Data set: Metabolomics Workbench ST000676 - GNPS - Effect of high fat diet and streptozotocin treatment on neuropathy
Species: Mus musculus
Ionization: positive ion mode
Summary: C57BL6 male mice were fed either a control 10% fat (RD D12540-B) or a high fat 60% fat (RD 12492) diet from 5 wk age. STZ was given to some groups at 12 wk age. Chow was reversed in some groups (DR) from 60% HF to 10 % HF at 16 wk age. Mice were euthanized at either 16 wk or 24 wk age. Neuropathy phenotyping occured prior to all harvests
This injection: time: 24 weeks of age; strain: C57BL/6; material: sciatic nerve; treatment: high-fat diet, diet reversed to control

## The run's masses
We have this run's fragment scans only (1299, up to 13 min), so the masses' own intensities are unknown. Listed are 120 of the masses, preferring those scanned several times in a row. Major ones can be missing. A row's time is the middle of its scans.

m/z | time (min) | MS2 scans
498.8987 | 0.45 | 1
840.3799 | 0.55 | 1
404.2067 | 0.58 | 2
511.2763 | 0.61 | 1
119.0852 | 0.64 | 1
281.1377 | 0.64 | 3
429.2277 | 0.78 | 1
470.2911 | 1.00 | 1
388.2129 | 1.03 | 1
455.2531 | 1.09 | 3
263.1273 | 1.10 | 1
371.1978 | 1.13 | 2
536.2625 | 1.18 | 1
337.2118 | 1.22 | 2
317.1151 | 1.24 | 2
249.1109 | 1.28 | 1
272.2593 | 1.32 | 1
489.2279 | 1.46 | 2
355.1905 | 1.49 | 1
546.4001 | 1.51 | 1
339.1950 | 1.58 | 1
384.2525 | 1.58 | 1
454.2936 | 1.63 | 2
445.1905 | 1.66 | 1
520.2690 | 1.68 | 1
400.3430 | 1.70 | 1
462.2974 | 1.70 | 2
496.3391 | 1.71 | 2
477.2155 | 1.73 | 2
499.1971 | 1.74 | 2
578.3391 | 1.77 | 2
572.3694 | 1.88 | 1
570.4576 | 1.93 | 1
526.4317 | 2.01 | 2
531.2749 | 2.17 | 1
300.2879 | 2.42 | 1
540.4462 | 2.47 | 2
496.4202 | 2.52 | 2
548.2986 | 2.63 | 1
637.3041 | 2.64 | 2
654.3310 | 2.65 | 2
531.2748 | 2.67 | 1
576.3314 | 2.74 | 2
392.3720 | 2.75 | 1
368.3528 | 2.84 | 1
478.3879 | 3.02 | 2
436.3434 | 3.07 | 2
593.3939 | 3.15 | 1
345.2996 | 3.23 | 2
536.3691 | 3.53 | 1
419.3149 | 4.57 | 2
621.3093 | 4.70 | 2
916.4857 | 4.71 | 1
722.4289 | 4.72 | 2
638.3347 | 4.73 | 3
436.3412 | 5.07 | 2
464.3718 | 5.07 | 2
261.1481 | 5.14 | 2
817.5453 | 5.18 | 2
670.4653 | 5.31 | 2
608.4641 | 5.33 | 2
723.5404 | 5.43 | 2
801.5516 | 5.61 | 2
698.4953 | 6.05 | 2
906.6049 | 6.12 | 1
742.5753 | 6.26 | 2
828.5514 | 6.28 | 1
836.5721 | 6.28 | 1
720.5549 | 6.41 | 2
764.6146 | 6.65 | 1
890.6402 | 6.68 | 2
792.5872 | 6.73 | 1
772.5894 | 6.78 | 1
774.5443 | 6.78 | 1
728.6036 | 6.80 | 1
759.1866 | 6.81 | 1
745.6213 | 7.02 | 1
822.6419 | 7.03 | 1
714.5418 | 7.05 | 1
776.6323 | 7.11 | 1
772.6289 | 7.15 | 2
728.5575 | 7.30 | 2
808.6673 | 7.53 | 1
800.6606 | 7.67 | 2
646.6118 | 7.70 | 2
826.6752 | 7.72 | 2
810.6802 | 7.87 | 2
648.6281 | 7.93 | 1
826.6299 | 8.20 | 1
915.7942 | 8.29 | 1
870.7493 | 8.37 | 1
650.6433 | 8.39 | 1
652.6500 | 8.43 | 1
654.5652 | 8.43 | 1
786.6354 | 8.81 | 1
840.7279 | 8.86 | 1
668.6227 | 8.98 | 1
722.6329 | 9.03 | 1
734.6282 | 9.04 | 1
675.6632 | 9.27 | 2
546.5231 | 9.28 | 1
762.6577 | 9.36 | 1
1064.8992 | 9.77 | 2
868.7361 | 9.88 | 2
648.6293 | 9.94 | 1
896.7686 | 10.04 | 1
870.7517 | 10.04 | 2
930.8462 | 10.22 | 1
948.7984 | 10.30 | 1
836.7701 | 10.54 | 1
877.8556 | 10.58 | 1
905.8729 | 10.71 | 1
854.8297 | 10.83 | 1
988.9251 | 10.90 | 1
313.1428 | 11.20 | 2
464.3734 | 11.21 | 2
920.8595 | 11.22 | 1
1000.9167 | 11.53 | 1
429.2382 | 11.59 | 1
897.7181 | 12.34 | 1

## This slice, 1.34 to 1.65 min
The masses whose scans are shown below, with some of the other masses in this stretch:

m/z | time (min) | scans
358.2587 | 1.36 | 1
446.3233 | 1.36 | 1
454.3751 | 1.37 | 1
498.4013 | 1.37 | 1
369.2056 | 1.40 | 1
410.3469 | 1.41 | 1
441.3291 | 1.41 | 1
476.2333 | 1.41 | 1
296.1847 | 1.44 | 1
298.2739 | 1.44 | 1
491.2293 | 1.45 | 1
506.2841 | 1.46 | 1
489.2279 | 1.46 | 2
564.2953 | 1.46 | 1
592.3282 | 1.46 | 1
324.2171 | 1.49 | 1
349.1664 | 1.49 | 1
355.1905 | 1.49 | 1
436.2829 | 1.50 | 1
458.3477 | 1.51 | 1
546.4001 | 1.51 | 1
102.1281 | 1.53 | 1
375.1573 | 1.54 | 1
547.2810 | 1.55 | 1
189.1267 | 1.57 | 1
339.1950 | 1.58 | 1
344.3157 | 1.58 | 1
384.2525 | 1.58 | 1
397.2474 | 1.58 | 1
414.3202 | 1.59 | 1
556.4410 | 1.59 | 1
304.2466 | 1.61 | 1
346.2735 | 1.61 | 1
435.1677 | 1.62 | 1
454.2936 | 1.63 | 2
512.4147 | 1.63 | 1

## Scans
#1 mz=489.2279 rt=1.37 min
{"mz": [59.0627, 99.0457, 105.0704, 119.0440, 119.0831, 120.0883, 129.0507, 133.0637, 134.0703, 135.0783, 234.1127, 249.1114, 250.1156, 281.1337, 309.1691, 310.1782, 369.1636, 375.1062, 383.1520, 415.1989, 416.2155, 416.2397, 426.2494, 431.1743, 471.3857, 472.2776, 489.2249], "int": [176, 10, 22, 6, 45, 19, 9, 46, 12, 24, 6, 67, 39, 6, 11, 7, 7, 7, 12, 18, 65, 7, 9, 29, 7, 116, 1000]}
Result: Fragments with one fitting formula: 134.0703 C7H8N3+, 105.0704 C8H9+.

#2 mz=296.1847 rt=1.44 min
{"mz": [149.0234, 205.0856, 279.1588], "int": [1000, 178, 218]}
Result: [M+NH4]+ of C16H22O4; a weak lead is Dibutyl phthalate, CCCCOC(=O)c1ccccc1C(=O)OCCCC or something close to it. Class: Benzene and substituted derivatives.
Peak assignments: m/z 149.0234 C8H5O3+; m/z 279.1588 C16H23O4+ (NH3 lost)

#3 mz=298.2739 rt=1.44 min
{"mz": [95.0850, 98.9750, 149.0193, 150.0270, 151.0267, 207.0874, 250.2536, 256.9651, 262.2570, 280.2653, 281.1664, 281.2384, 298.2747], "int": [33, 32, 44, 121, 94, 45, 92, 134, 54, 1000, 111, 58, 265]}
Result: Ion formula probably C18H36NO2+. This scan alone may not settle the call.

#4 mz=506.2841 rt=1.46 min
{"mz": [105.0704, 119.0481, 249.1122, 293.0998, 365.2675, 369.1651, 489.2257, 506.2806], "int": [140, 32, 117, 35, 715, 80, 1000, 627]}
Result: Neutral losses: C2H8NO4P to 365.2675. Fragments with one fitting formula: 105.0704 C8H9+.

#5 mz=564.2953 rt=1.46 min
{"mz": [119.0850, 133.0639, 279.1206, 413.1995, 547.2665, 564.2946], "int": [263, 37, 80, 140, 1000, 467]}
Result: Ion formula probably C33H42NO7+.
Peak assignments: m/z 119.0850 C9H11+; m/z 279.1206 C15H19O5+; m/z 413.1995 C27H27NO3+•; m/z 547.2665 C33H39O7+ (NH3 lost); m/z 564.2946 C33H42NO7+ (precursor)

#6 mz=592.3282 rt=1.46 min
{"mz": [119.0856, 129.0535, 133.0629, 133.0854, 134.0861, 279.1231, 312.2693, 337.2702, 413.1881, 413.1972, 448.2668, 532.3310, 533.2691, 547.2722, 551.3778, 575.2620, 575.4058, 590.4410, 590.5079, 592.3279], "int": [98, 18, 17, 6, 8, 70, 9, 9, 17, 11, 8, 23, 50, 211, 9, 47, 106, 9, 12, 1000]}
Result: Neutral losses: C2H7N to 547.2722. Fragments with one fitting formula: 119.0856 C9H11+.

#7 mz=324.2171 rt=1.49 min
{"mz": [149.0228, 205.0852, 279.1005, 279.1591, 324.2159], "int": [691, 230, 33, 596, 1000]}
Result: C18H30NO4+; most likely C18H26O4 as [M+NH4]+. No structure assigned. Class: Benzene and substituted derivatives. This scan alone may not settle the call.
Peak assignments: m/z 149.0228 C8H5O3+; m/z 279.1591 C16H23O4+ (C2H7N lost); m/z 324.2159 C18H30NO4+ (precursor)
Chance of each structure for C18H26O4 [M+NH4]+: 1-O-butyl 4-O-hexyl benzene-1,4-dicarboxylate, CCCCCCOC(=O)c1ccc(C(=O)OCCCC)cc1: 9%; 1-O-butyl 2-O-hexyl benzene-1,2-dicarboxylate, CCCCCCOC(=O)c1ccccc1C(=O)OCCCC: 5%; 1-O-butyl 3-O-hexyl benzene-1,3-dicarboxylate, CCCCCCOC(=O)c1cccc(C(=O)OCCCC)c1: 3%; something else: 83%

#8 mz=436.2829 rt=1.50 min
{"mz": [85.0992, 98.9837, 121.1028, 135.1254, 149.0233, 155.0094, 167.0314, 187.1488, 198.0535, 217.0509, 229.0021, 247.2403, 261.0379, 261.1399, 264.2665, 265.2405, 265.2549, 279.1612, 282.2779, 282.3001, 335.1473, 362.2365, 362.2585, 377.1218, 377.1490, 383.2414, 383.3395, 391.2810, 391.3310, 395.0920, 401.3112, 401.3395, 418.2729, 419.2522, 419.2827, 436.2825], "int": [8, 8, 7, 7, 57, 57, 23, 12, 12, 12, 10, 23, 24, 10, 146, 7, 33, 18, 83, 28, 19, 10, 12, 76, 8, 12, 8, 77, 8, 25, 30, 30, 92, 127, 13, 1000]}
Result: Ion formula C21H43NO6P+; adduct and structure open. This scan alone may not settle the call.

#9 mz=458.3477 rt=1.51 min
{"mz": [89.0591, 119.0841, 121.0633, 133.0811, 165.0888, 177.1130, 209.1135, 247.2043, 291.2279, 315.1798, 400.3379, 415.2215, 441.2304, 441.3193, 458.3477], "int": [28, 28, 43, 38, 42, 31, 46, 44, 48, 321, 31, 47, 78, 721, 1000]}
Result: Ion formula probably C25H48NO6+. This scan alone may not settle the call.
Peak assignments: m/z 247.2043 C17H27O+; m/z 315.1798 C16H27O6+; m/z 441.3193 C25H45O6+ (NH3 lost); m/z 458.3477 C25H48NO6+ (precursor)
Chance of each structure for C25H44O6 [M+NH4]+: CCCCCCCCCc1ccc(OCCOCCOCCOCCOCCO)cc1: 10%; CCCCCCC(C)(C)c1ccc(OCCOCCOCCOCCOCCO)cc1: 3%; something else: 87%

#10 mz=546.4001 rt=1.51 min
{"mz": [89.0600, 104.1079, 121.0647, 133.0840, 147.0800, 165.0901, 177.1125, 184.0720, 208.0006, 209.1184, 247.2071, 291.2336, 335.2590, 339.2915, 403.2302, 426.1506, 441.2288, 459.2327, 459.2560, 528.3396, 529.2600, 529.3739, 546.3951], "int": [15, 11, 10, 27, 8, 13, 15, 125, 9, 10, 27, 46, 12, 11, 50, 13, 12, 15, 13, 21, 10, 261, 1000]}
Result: Neutral losses: NH3 to 529.3739. Fragments with one fitting formula: 89.0600 C4H9O2+.

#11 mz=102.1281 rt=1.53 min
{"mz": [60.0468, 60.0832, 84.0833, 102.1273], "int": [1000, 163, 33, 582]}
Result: Ion formula probably C6H16N+.

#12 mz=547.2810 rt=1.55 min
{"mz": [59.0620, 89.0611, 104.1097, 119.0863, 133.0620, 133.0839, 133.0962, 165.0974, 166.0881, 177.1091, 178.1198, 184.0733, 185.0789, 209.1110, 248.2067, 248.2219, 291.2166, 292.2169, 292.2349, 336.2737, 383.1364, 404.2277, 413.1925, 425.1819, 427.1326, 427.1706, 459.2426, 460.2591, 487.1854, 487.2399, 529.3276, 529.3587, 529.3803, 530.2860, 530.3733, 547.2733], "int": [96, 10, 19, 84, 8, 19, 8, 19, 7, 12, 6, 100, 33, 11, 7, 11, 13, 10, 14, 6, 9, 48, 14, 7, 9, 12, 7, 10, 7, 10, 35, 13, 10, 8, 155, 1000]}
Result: Fragments with one fitting formula: 133.0962 C5H13N2O2+, 119.0863 C9H11+.

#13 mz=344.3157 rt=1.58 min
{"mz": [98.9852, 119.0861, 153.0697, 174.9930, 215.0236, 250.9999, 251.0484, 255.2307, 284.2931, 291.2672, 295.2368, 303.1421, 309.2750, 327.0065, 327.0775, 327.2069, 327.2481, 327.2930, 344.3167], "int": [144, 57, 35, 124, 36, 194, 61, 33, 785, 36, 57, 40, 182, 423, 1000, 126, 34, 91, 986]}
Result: C20H42NO3+; most likely C20H41NO3 as [M+H]+. No structure assigned.

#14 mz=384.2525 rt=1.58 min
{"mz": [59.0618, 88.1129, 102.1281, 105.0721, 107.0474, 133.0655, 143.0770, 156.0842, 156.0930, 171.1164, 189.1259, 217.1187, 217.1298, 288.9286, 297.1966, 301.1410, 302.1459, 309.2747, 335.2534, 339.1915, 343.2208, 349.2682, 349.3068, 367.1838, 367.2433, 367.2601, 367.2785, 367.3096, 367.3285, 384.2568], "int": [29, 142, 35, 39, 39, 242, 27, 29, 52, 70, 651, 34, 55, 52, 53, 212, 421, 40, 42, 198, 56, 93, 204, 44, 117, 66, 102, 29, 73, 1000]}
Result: Ion formula probably C24H34NO3+. This scan alone may not settle the call.

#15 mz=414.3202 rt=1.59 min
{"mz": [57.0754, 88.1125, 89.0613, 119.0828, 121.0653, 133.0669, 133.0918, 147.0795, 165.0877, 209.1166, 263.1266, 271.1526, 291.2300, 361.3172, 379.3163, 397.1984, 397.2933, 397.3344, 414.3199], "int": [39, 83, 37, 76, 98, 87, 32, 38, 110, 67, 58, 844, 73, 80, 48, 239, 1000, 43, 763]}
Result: [M+NH4]+ of C23H40O5; a weak lead is CCCCCCC(C)(C)c1ccc(OCCOCCOCCOCCO)cc1 or something close to it.
Peak assignments: m/z 121.0653 C8H9O+; m/z 209.1166 C12H17O3+; m/z 271.1526 C14H23O5+; m/z 397.2933 C23H41O5+ (NH3 lost); m/z 414.3199 C23H44NO5+ (precursor)
Chance of each structure for C23H40O5 [M+NH4]+: CCCCCCC(C)(C)c1ccc(OCCOCCOCCOCCO)cc1: 43%; nonoxynol 4, CCCCCCCCCc1ccc(OCCOCCOCCOCCO)cc1: 14%; CCCCCC(C)(CC)c1ccc(OCCOCCOCCOCCO)cc1: 3%; something else: 40%

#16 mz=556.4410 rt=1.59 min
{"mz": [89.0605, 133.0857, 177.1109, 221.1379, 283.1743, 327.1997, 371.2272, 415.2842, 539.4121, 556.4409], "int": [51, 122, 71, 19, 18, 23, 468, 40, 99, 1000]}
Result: Likely Octaethylene glycol monododecyl ether, CCCCCCCCCCCCOCCOCCOCCOCCOCCOCCOCCOCCO or a close isomer (C28H58O9, [M+NH4]+). Class: Organooxygen compounds.
Peak assignments: m/z 89.0605 C4H9O2+; m/z 133.0857 C6H13O3+; m/z 177.1109 C8H17O4+; m/z 221.1379 C10H21O5+; m/z 327.1997 C14H31O8+; m/z 371.2272 C16H35O9+; m/z 539.4121 C28H59O9+ (NH3 lost); m/z 556.4409 C28H62NO9+ (precursor)

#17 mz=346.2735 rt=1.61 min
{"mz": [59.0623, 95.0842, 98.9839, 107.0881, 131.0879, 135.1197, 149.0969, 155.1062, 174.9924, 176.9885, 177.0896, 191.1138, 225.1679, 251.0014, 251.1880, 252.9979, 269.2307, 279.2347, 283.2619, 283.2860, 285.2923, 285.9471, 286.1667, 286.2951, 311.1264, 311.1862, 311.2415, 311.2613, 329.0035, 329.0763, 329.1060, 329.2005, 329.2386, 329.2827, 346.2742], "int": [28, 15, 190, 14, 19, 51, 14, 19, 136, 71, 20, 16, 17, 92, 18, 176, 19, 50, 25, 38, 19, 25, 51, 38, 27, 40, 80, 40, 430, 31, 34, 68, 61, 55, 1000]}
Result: Ion formula probably C22H36NO2+. This scan alone may not settle the call.

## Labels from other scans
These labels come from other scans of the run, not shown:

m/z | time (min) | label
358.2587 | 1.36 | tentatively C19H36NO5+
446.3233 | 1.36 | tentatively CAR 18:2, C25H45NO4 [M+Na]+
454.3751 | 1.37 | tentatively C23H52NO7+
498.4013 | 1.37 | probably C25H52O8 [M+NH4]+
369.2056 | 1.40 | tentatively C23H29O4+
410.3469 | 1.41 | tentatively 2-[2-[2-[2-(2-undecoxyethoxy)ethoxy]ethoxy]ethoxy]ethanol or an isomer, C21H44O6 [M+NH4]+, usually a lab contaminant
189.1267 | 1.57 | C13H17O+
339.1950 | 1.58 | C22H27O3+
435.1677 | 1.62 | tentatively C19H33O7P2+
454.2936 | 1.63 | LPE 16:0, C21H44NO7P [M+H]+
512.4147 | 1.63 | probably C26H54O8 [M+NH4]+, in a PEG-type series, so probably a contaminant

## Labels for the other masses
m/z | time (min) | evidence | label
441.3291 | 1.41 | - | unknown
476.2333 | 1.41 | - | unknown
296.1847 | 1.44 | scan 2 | tentatively Dibutyl phthalate or an isomer, C16H22O4 [M+NH4]+, usually a lab contaminant
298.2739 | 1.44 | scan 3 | tentatively C18H36NO2+
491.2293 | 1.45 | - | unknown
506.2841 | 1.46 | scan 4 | unknown
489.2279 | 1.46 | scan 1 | unknown
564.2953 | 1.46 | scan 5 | tentatively C33H42NO7+
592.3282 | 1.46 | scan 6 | unknown
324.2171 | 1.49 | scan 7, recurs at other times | probably C18H26O4 [M+NH4]+ (perhaps background, or a peak's tail)
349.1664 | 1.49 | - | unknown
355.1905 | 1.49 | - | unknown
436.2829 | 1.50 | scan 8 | probably C21H43NO6P+
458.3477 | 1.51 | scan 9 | tentatively C25H48NO6+
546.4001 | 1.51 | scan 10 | unknown
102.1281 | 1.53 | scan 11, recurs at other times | tentatively C6H16N+ (perhaps background, or a peak's tail)
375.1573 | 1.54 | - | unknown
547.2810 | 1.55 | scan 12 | unknown
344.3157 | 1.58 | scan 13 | probably C20H41NO3 [M+H]+
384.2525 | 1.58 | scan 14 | tentatively C24H34NO3+
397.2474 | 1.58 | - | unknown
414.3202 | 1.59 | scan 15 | tentatively CCCCCCC(C)(C)c1ccc(OCCOCCOCCOCCO)cc1 or an isomer, C23H40O5 [M+NH4]+, usually a lab contaminant
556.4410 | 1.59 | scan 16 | likely Octaethylene glycol monododecyl ether or an isomer, C28H58O9 [M+NH4]+, usually a lab contaminant
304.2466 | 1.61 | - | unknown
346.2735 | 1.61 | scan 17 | tentatively C22H36NO2+